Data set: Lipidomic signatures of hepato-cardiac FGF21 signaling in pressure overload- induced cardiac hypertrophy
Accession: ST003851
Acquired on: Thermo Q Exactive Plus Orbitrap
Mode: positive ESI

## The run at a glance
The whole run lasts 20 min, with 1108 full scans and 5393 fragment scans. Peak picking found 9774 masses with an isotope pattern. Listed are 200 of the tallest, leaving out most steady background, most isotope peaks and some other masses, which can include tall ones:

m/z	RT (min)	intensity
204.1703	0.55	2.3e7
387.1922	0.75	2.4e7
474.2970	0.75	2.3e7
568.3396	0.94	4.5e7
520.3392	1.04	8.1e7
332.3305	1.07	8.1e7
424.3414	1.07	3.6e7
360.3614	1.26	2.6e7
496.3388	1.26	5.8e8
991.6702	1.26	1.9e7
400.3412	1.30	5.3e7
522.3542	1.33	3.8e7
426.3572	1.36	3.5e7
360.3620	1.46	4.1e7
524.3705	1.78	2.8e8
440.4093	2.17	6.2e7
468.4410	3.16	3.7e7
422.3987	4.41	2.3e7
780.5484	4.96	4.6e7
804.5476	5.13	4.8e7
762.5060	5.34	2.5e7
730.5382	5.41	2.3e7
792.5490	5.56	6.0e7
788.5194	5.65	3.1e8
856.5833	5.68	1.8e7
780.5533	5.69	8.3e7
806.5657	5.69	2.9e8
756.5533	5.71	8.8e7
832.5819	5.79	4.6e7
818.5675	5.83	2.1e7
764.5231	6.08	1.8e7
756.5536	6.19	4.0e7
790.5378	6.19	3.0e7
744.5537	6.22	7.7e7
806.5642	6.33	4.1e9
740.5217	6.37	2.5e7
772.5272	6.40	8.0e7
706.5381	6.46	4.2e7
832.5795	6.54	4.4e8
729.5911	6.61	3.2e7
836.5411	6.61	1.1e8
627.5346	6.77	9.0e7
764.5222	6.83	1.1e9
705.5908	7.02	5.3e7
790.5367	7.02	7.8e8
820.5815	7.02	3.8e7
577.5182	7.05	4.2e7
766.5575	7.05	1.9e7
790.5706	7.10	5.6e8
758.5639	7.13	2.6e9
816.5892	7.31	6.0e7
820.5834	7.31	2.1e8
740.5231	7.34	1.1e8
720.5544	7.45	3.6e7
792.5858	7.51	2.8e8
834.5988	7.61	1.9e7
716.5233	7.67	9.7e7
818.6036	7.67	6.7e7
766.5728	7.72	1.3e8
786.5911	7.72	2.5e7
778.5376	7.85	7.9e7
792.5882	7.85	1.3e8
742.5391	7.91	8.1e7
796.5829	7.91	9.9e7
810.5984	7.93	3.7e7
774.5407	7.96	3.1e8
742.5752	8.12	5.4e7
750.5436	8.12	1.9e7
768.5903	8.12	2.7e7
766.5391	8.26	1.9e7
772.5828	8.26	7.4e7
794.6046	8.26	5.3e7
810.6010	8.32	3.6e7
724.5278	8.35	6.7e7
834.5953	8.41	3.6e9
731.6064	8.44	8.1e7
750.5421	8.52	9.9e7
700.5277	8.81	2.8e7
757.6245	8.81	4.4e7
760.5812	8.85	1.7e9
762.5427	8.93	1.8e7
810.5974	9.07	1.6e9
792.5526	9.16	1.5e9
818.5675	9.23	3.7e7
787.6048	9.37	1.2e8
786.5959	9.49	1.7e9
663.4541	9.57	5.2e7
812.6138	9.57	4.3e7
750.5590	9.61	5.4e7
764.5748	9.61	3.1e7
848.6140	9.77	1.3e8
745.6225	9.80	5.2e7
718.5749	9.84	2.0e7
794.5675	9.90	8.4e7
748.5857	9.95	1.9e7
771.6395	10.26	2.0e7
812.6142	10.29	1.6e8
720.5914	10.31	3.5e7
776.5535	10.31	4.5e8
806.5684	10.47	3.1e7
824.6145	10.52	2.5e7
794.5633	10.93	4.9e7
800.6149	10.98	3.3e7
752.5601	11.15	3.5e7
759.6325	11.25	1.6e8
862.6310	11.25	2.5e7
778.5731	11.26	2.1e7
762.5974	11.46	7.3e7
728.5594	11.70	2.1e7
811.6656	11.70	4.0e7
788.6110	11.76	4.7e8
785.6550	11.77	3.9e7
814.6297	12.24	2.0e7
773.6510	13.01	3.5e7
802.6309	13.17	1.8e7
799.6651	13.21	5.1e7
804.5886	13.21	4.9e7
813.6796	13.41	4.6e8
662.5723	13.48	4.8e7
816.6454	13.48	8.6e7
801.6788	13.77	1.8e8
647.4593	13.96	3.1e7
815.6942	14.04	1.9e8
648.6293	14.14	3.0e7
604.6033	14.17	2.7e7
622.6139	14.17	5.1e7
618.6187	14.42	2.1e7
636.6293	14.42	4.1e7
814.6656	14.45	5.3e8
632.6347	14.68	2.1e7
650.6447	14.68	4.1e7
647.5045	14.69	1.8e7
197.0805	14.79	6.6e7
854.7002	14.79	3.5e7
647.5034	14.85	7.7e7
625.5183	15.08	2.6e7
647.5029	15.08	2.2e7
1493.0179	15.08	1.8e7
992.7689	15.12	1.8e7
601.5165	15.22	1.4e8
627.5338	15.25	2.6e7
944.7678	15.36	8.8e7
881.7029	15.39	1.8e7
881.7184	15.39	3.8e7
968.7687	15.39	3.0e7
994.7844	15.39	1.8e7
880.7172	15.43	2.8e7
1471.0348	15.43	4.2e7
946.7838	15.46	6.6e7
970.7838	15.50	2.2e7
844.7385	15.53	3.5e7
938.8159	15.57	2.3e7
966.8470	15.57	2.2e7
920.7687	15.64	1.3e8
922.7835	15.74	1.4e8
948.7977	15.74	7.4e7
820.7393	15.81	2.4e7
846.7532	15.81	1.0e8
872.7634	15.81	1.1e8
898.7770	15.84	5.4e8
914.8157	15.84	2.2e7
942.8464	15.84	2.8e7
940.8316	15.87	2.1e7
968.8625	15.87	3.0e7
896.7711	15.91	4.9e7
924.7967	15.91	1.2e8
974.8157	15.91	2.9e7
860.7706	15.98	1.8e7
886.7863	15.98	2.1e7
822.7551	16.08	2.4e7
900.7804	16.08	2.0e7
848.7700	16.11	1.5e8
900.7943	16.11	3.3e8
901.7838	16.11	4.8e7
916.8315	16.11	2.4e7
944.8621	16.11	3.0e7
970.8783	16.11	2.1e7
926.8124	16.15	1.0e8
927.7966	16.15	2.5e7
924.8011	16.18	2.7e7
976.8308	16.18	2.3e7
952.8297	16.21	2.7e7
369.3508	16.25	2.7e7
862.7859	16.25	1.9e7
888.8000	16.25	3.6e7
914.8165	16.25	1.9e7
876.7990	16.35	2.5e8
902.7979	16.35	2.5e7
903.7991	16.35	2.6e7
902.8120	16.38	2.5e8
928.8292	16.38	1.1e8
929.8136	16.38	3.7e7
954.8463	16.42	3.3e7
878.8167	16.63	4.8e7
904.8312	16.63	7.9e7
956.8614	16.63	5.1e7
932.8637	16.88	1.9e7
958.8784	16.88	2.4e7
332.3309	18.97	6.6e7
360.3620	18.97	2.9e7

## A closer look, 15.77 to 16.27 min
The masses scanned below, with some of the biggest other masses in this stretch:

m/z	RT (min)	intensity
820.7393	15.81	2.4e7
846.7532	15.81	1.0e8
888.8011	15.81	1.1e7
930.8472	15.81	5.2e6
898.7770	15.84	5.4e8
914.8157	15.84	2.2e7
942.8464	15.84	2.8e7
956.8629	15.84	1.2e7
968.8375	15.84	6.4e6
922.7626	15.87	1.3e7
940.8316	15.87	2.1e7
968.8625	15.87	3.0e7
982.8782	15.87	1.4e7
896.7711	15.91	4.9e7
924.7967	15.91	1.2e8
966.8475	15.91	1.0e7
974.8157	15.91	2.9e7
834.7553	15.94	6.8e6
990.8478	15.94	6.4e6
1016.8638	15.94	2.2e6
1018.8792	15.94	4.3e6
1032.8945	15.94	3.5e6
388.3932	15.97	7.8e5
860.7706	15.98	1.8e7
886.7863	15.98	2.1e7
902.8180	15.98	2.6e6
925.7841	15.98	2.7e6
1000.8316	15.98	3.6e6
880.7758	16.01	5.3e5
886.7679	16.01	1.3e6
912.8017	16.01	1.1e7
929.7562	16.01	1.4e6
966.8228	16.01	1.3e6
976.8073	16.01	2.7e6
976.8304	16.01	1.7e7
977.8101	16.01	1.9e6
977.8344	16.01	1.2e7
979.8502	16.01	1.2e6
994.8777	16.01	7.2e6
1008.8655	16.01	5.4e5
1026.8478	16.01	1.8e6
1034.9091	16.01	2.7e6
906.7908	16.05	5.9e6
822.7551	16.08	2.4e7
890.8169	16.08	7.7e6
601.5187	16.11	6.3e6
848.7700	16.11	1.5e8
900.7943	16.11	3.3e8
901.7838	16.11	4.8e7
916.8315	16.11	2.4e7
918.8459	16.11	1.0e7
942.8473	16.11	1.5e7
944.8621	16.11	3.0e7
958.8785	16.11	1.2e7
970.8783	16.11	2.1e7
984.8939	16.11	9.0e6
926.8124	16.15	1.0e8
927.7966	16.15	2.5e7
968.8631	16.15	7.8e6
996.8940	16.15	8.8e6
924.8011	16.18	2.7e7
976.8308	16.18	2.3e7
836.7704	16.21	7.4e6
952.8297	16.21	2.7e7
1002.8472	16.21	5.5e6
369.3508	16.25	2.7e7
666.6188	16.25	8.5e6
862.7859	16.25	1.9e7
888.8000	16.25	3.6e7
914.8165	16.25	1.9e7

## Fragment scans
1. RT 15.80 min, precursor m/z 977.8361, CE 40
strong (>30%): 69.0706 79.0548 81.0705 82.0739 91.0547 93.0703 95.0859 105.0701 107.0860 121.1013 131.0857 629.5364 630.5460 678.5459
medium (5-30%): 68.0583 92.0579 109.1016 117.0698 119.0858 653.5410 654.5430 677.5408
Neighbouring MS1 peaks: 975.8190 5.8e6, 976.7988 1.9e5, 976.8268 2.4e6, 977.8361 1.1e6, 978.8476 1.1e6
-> Tentative composition C63H110NO6+. What was isolated is the M+1 isotope of that ion.

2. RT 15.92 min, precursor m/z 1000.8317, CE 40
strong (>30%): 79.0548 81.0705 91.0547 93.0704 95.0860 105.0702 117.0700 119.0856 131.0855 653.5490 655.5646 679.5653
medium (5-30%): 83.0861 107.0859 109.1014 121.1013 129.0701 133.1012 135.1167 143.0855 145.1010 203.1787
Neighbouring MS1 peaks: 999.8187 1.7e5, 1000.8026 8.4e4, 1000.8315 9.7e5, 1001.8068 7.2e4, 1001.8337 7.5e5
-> Tentative composition C65H110NO6+.
Peak assignments:
- 79.0548 = C6H7+
- 81.0705 = C6H9+
- 83.0861 = C6H11+
- 91.0547 = C7H7+
- 93.0704 = C7H9+
- 95.0860 = C7H11+
- 105.0702 = C8H9+
- 107.0859 = C8H11+
- 109.1014 = C8H13+
- 117.0700 = C9H9+
- 119.0856 = C9H11+
- 121.1013 = C9H13+
- 129.0701 = C10H9+
- 131.0855 = C10H11+
- 133.1012 = C10H13+
- 135.1167 = C10H15+
- 143.0855 = C11H11+
- 145.1010 = C11H13+
- 653.5490 = C43H73O4+
- 655.5646 = C43H75O4+
- 679.5653 = C45H75O4+

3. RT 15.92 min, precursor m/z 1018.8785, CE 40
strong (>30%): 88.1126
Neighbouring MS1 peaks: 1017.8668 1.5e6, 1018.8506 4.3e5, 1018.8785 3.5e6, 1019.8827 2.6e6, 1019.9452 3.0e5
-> Tentative composition C66H116NO6+. Likely class: Glycerolipids.

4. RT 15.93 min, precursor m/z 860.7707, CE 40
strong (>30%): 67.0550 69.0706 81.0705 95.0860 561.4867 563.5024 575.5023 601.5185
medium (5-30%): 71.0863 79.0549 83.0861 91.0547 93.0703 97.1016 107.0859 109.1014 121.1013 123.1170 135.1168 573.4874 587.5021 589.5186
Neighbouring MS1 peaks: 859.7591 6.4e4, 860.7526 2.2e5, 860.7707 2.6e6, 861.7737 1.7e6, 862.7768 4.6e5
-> Lipid: TG 51:3 (C54H98O6, [M+NH4]+).
Peak assignments:
- 67.0550 = C5H7+
- 69.0706 = C5H9+
- 71.0863 = C5H11+
- 79.0549 = C6H7+
- 81.0705 = C6H9+
- 83.0861 = C6H11+
- 91.0547 = C7H7+
- 93.0703 = C7H9+
- 95.0860 = C7H11+
- 97.1016 = C7H13+
- 107.0859 = C8H11+
- 109.1014 = C8H13+
- 121.1013 = C9H13+
- 123.1170 = C9H15+
- 135.1168 = C10H15+
- 561.4867 = C36H65O4+
- 563.5024 = C36H67O4+
- 573.4874 = C37H65O4+
- 575.5023 = C37H67O4+
- 587.5021 = C38H67O4+
- 589.5186 = C38H69O4+
- 601.5185 = C39H69O4+

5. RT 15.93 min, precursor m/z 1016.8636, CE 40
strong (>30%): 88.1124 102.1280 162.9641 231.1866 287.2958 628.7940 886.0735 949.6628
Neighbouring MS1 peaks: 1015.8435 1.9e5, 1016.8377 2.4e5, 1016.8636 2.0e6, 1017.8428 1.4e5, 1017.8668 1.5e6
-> Tentative composition C66H114NO6+.

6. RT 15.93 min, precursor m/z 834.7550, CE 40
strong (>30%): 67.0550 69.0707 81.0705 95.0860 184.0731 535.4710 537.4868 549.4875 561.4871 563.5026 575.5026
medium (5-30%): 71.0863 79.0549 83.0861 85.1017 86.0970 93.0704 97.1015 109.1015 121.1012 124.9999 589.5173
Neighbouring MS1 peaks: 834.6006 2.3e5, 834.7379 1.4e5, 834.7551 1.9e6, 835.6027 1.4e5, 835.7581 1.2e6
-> Formula only (level 4): ion C52H100NO6+; adduct uncertain.
Peak assignments:
- 67.0550 = C5H7+
- 69.0707 = C5H9+
- 71.0863 = C5H11+
- 79.0549 = C6H7+
- 81.0705 = C6H9+
- 83.0861 = C6H11+
- 85.1017 = C6H13+
- 86.0970 = C5H12N+
- 93.0704 = C7H9+
- 95.0860 = C7H11+
- 97.1015 = C7H13+
- 109.1015 = C8H13+
- 121.1012 = C9H13+
- 535.4710 = C34H63O4+
- 537.4868 = C34H65O4+
- 549.4875 = C35H65O4+
- 561.4871 = C36H65O4+
- 563.5026 = C36H67O4+
- 575.5026 = C37H67O4+
- 589.5173 = C38H69O4+

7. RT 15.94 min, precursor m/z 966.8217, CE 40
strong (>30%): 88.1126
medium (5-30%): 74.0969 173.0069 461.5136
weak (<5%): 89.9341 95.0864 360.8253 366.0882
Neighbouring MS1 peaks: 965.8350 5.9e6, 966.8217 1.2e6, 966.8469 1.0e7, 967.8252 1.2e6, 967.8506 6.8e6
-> Low-mass fragments fit 88.1126 C5H14N+, 74.0969 C4H12N+. The spectrum may be mixed.

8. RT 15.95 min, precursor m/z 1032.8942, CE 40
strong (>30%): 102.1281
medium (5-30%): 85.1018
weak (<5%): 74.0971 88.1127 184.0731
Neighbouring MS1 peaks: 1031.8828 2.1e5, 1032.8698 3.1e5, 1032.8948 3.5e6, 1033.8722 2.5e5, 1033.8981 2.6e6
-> Tentative composition C67H118NO6+. Likely class: Glycerolipids.
Peak assignments:
- 85.1018 = C6H13+

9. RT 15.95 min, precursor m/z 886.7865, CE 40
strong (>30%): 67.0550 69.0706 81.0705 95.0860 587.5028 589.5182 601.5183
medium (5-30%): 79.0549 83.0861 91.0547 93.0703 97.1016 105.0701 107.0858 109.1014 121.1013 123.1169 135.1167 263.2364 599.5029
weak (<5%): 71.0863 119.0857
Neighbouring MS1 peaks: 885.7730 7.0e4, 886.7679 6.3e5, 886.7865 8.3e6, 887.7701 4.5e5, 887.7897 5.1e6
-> Lipid: TG 53:4 (C56H100O6, [M+NH4]+). Sum composition; the individual chains are not resolved.
Peak assignments:
- 67.0550 = C5H7+
- 69.0706 = C5H9+
- 71.0863 = C5H11+
- 79.0549 = C6H7+
- 81.0705 = C6H9+
- 83.0861 = C6H11+
- 91.0547 = C7H7+
- 93.0703 = C7H9+
- 95.0860 = C7H11+
- 97.1016 = C7H13+
- 105.0701 = C8H9+
- 107.0858 = C8H11+
- 109.1014 = C8H13+
- 119.0857 = C9H11+
- 121.1013 = C9H13+
- 123.1169 = C9H15+
- 135.1167 = C10H15+
- 263.2364 = C18H31O+
- 587.5028 = C38H67O4+
- 589.5182 = C38H69O4+
- 599.5029 = C39H67O4+
- 601.5183 = C39H69O4+

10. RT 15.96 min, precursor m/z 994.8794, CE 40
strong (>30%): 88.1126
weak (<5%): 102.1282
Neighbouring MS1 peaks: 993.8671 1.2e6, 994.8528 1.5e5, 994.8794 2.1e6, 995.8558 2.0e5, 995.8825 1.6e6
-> Tentative composition C64H116NO6+.

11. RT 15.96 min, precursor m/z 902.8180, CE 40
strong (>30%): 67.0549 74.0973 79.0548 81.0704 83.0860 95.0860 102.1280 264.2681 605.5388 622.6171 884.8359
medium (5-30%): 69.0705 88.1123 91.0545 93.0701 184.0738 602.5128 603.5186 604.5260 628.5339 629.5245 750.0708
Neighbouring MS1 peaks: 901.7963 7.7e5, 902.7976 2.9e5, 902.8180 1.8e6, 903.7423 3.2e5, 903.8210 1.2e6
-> The ion is C57H108NO6+.
Peak assignments:
- 67.0549 = C5H7+
- 69.0705 = C5H9+
- 79.0548 = C6H7+
- 81.0704 = C6H9+
- 83.0860 = C6H11+
- 91.0545 = C7H7+
- 93.0701 = C7H9+
- 95.0860 = C7H11+
- 264.2681 = C18H34N+
- 602.5128 = C38H68NO4+
- 605.5388 = C38H71NO4+•
- 622.6171 = C40H80NO3+

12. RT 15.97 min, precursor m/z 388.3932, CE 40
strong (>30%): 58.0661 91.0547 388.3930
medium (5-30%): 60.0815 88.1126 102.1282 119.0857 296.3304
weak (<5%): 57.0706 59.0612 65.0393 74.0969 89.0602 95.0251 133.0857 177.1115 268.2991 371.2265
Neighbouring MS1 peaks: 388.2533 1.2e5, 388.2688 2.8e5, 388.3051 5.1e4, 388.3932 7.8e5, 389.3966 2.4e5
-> [M]+ of C27H50N; probably N-Benzyldimethylstearyl ammonium, CCCCCCCCCCCCCCCCCC[N+](C)(C)Cc1ccccc1 or a near isomer.
Peak assignments:
- 58.0661 = C3H8N+
- 60.0815 = C3H10N+
- 88.1126 = C5H14N+
- 91.0547 = C7H7+
- 102.1282 = C6H16N+
- 119.0857 = C9H11+
- 296.3304 = C20H42N+ (loss of C7H8)
- 388.3930 = C27H50N+ precursor

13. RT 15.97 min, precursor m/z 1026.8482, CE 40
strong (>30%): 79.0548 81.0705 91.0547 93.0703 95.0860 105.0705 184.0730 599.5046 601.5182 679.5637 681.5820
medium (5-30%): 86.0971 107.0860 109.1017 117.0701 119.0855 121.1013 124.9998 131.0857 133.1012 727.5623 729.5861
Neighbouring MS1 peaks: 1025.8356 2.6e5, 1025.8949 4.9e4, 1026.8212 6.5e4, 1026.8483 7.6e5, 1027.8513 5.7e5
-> Low-mass fragments fit 133.1012 C10H13+, 131.0857 C10H11+, 121.1013 C9H13+, 119.0855 C9H11+, 117.0701 C9H9+, 109.1017 C8H13+, 107.0860 C8H11+, 105.0705 C8H9+, 95.0860 C7H11+, 93.0703 C7H9+, 91.0547 C7H7+, 86.0971 C5H12N+, 81.0705 C6H9+, 79.0548 C6H7+. Often a marker: 91.0547 (benzyl or tropylium); isomers are possible.

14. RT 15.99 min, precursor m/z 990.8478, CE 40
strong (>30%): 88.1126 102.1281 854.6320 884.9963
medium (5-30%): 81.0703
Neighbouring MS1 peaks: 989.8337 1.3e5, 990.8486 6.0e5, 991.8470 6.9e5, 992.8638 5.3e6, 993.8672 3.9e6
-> Tentative composition C64H112NO6+. Likely class: Glycerolipids.
Peak assignments:
- 81.0703 = C6H9+

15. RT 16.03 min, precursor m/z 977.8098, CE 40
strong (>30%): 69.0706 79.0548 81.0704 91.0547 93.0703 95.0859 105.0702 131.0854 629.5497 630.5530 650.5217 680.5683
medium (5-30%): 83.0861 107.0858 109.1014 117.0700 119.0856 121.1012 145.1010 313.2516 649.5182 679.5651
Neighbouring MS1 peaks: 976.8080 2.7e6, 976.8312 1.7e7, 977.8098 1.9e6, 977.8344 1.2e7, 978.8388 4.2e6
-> Low-mass fragments fit 145.1010 C11H13+, 131.0854 C10H11+, 121.1012 C9H13+, 119.0856 C9H11+, 117.0700 C9H9+, 109.1014 C8H13+, 107.0858 C8H11+, 105.0702 C8H9+, 95.0859 C7H11+, 93.0703 C7H9+, 91.0547 C7H7+, 83.0861 C6H11+, 81.0704 C6H9+, 79.0548 C6H7+, 69.0706 C5H9+. Often a marker: 91.0547 (benzyl or tropylium); isomers are possible. The spectrum may be mixed.

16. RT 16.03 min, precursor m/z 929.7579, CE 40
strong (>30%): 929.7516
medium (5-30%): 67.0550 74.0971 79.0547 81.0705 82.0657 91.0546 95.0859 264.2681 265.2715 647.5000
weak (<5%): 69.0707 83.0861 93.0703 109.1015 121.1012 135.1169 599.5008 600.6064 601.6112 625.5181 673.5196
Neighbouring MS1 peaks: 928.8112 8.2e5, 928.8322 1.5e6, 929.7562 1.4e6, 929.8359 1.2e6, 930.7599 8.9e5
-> Low-mass fragments fit 135.1169 C10H15+, 121.1012 C9H13+, 109.1015 C8H13+, 95.0859 C7H11+, 93.0703 C7H9+, 91.0546 C7H7+, 83.0861 C6H11+, 82.0657 C5H8N+, 81.0705 C6H9+, 79.0547 C6H7+, 74.0971 C4H12N+, 69.0707 C5H9+, 67.0550 C5H7+. Often a marker: 91.0546 (benzyl or tropylium); isomers are possible. The spectrum may be mixed.

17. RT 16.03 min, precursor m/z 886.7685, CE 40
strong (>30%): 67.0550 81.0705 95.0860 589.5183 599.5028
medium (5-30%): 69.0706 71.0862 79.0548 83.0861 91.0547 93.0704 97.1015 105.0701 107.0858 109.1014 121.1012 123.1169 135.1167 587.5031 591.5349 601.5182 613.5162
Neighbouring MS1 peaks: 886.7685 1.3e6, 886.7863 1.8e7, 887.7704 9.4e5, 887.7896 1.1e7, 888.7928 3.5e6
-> Low-mass fragments fit 135.1167 C10H15+, 123.1169 C9H15+, 121.1012 C9H13+, 109.1014 C8H13+, 107.0858 C8H11+, 105.0701 C8H9+, 97.1015 C7H13+, 95.0860 C7H11+, 93.0704 C7H9+, 91.0547 C7H7+, 83.0861 C6H11+, 81.0705 C6H9+, 79.0548 C6H7+, 71.0862 C5H11+, 69.0706 C5H9+, 67.0550 C5H7+. The spectrum may be mixed.

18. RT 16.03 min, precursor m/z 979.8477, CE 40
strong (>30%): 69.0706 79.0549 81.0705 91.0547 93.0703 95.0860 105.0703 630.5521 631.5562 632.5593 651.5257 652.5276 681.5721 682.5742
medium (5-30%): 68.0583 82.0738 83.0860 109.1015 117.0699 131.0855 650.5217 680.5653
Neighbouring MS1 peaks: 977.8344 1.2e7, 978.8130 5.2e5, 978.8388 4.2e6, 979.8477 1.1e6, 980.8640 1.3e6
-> The ion is C63H112NO6+. Likely class: Glycerolipids. What was isolated is the M+1 isotope of that ion.

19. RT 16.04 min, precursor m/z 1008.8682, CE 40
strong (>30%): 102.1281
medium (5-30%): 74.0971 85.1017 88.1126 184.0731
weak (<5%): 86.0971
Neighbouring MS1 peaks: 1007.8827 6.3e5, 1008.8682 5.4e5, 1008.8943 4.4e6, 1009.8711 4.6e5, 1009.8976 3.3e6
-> Low-mass fragments fit 102.1281 C6H16N+, 88.1126 C5H14N+, 85.1017 C6H13+, 74.0971 C4H12N+. The spectrum may be mixed.

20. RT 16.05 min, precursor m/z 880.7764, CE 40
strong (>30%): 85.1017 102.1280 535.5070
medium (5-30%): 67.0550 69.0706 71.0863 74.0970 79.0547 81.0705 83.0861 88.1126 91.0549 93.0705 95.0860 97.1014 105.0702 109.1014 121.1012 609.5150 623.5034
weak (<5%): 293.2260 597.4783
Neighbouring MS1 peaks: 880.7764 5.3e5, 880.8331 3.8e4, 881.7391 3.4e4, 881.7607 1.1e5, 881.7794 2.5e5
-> Tentative composition C57H102NO5+.
Peak assignments:
- 67.0550 = C5H7+
- 69.0706 = C5H9+
- 71.0863 = C5H11+
- 79.0547 = C6H7+
- 81.0705 = C6H9+
- 83.0861 = C6H11+
- 85.1017 = C6H13+
- 91.0549 = C7H7+
- 93.0705 = C7H9+
- 95.0860 = C7H11+
- 97.1014 = C7H13+
- 105.0702 = C8H9+
- 109.1014 = C8H13+
- 121.1012 = C9H13+
- 293.2260 = C22H29+
- 535.5070 = C35H67O3+
- 623.5034 = C41H67O4+

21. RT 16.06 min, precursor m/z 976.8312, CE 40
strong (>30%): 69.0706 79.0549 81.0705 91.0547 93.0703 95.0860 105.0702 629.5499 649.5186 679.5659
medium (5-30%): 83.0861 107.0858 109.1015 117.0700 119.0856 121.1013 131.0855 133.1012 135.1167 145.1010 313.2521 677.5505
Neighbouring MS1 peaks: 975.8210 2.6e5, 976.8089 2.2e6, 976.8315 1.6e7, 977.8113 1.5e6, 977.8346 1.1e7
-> The ion is C63H110NO6+. Likely class: Glycerolipids.
Peak assignments:
- 69.0706 = C5H9+
- 79.0549 = C6H7+
- 81.0705 = C6H9+
- 83.0861 = C6H11+
- 91.0547 = C7H7+
- 93.0703 = C7H9+
- 95.0860 = C7H11+
- 105.0702 = C8H9+
- 107.0858 = C8H11+
- 109.1015 = C8H13+
- 117.0700 = C9H9+
- 119.0856 = C9H11+
- 121.1013 = C9H13+
- 131.0855 = C10H11+
- 133.1012 = C10H13+
- 135.1167 = C10H15+
- 145.1010 = C11H13+
- 313.2521 = C22H33O+
- 629.5499 = C41H73O4+
- 649.5186 = C43H69O4+
- 677.5505 = C45H73O4+
- 679.5659 = C45H75O4+

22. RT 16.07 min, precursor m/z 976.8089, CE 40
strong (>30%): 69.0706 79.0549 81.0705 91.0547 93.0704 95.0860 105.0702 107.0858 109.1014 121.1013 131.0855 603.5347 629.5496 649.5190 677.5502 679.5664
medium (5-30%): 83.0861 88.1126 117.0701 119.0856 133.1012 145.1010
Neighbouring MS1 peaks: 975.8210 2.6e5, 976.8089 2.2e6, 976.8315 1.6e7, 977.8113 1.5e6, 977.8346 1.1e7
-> Low-mass fragments fit 145.1010 C11H13+, 133.1012 C10H13+, 131.0855 C10H11+, 121.1013 C9H13+, 119.0856 C9H11+, 117.0701 C9H9+, 109.1014 C8H13+, 107.0858 C8H11+, 105.0702 C8H9+, 95.0860 C7H11+, 93.0704 C7H9+, 91.0547 C7H7+, 88.1126 C5H14N+, 83.0861 C6H11+, 81.0705 C6H9+, 79.0549 C6H7+, 69.0706 C5H9+. Often a marker: 91.0547 (benzyl or tropylium); isomers are possible. The spectrum may be mixed.

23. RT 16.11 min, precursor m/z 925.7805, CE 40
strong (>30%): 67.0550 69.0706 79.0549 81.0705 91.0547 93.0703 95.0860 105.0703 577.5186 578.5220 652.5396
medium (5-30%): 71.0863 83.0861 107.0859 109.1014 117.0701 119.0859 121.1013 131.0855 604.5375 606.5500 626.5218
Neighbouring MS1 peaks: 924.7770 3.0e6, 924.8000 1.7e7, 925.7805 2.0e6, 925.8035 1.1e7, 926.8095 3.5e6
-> Low-mass fragments fit 131.0855 C10H11+, 121.1013 C9H13+, 119.0859 C9H11+, 117.0701 C9H9+, 109.1014 C8H13+, 107.0859 C8H11+, 105.0703 C8H9+, 95.0860 C7H11+, 93.0703 C7H9+, 91.0547 C7H7+, 83.0861 C6H11+, 81.0705 C6H9+, 79.0549 C6H7+, 71.0863 C5H11+, 69.0706 C5H9+, 67.0550 C5H7+. Often a marker: 91.0547 (benzyl or tropylium); isomers are possible. The spectrum may be mixed.

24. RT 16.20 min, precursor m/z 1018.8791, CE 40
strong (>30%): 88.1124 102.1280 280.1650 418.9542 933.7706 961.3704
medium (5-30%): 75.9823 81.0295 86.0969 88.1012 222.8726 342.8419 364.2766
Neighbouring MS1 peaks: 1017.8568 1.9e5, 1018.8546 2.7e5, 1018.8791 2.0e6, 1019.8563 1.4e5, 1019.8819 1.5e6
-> Tentative composition C66H116NO6+.

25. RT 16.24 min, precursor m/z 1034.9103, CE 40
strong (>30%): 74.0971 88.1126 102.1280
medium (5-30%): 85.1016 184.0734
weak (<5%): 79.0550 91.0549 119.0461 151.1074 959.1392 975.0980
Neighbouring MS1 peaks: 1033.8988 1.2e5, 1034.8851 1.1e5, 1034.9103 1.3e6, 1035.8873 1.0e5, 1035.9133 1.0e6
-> Tentative composition C67H120NO6+.
Peak assignments:
- 85.1016 = C6H13+
- 91.0549 = C7H7+

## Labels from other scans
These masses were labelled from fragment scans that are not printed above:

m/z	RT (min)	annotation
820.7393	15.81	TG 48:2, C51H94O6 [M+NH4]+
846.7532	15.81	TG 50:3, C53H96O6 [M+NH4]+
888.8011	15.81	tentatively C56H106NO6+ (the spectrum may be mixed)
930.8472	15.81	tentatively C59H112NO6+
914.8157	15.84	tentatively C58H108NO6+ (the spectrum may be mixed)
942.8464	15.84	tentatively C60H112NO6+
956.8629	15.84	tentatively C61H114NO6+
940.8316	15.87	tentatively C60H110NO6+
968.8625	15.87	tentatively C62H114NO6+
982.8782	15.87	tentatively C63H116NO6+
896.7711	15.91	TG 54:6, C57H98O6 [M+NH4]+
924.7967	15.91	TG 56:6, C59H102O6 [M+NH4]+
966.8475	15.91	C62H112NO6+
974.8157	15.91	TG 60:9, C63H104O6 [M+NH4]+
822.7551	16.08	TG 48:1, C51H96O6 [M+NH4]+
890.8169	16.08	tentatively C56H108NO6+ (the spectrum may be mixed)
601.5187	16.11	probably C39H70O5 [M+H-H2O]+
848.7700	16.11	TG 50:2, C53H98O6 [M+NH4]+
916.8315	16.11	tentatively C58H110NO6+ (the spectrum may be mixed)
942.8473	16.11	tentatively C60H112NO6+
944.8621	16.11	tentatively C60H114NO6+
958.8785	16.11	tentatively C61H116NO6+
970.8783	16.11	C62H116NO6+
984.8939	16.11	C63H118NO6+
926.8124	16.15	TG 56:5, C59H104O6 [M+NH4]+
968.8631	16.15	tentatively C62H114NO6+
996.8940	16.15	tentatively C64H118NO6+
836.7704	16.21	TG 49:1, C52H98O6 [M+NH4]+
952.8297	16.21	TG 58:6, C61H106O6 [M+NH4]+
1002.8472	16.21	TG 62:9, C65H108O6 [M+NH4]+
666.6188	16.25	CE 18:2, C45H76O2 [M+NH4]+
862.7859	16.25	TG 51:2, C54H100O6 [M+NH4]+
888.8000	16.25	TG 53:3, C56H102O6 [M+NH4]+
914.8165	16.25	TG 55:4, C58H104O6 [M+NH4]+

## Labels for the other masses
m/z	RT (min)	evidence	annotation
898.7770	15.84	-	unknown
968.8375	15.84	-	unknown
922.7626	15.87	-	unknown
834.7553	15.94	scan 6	C52H100NO6+
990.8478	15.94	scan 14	tentatively C64H112NO6+
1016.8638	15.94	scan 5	tentatively C66H114NO6+
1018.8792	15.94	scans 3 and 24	tentatively C66H116NO6+
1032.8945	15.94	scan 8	tentatively C67H118NO6+
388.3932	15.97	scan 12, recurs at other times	likely N-Benzyldimethylstearyl ammonium or an isomer, C27H50N [M]+, usually a lab contaminant (perhaps background, or a peak's tail)
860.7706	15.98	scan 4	TG 51:3, C54H98O6 [M+NH4]+
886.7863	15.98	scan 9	TG 53:4, C56H100O6 [M+NH4]+
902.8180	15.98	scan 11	C57H108NO6+
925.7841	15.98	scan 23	unknown
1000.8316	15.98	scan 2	tentatively C65H110NO6+
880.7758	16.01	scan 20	tentatively C57H102NO5+
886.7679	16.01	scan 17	unknown
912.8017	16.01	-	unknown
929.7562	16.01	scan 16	unknown
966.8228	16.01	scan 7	unknown
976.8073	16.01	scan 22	unknown
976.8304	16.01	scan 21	C63H110NO6+
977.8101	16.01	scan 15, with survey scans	probably an isotope peak of 976.8073
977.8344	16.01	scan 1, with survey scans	probably an isotope peak of 976.8304
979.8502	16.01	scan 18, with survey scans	probably an isotope peak of 976.8304
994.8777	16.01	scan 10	tentatively C64H116NO6+
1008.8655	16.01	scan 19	unknown
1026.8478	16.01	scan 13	unknown
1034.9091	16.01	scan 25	tentatively C67H120NO6+
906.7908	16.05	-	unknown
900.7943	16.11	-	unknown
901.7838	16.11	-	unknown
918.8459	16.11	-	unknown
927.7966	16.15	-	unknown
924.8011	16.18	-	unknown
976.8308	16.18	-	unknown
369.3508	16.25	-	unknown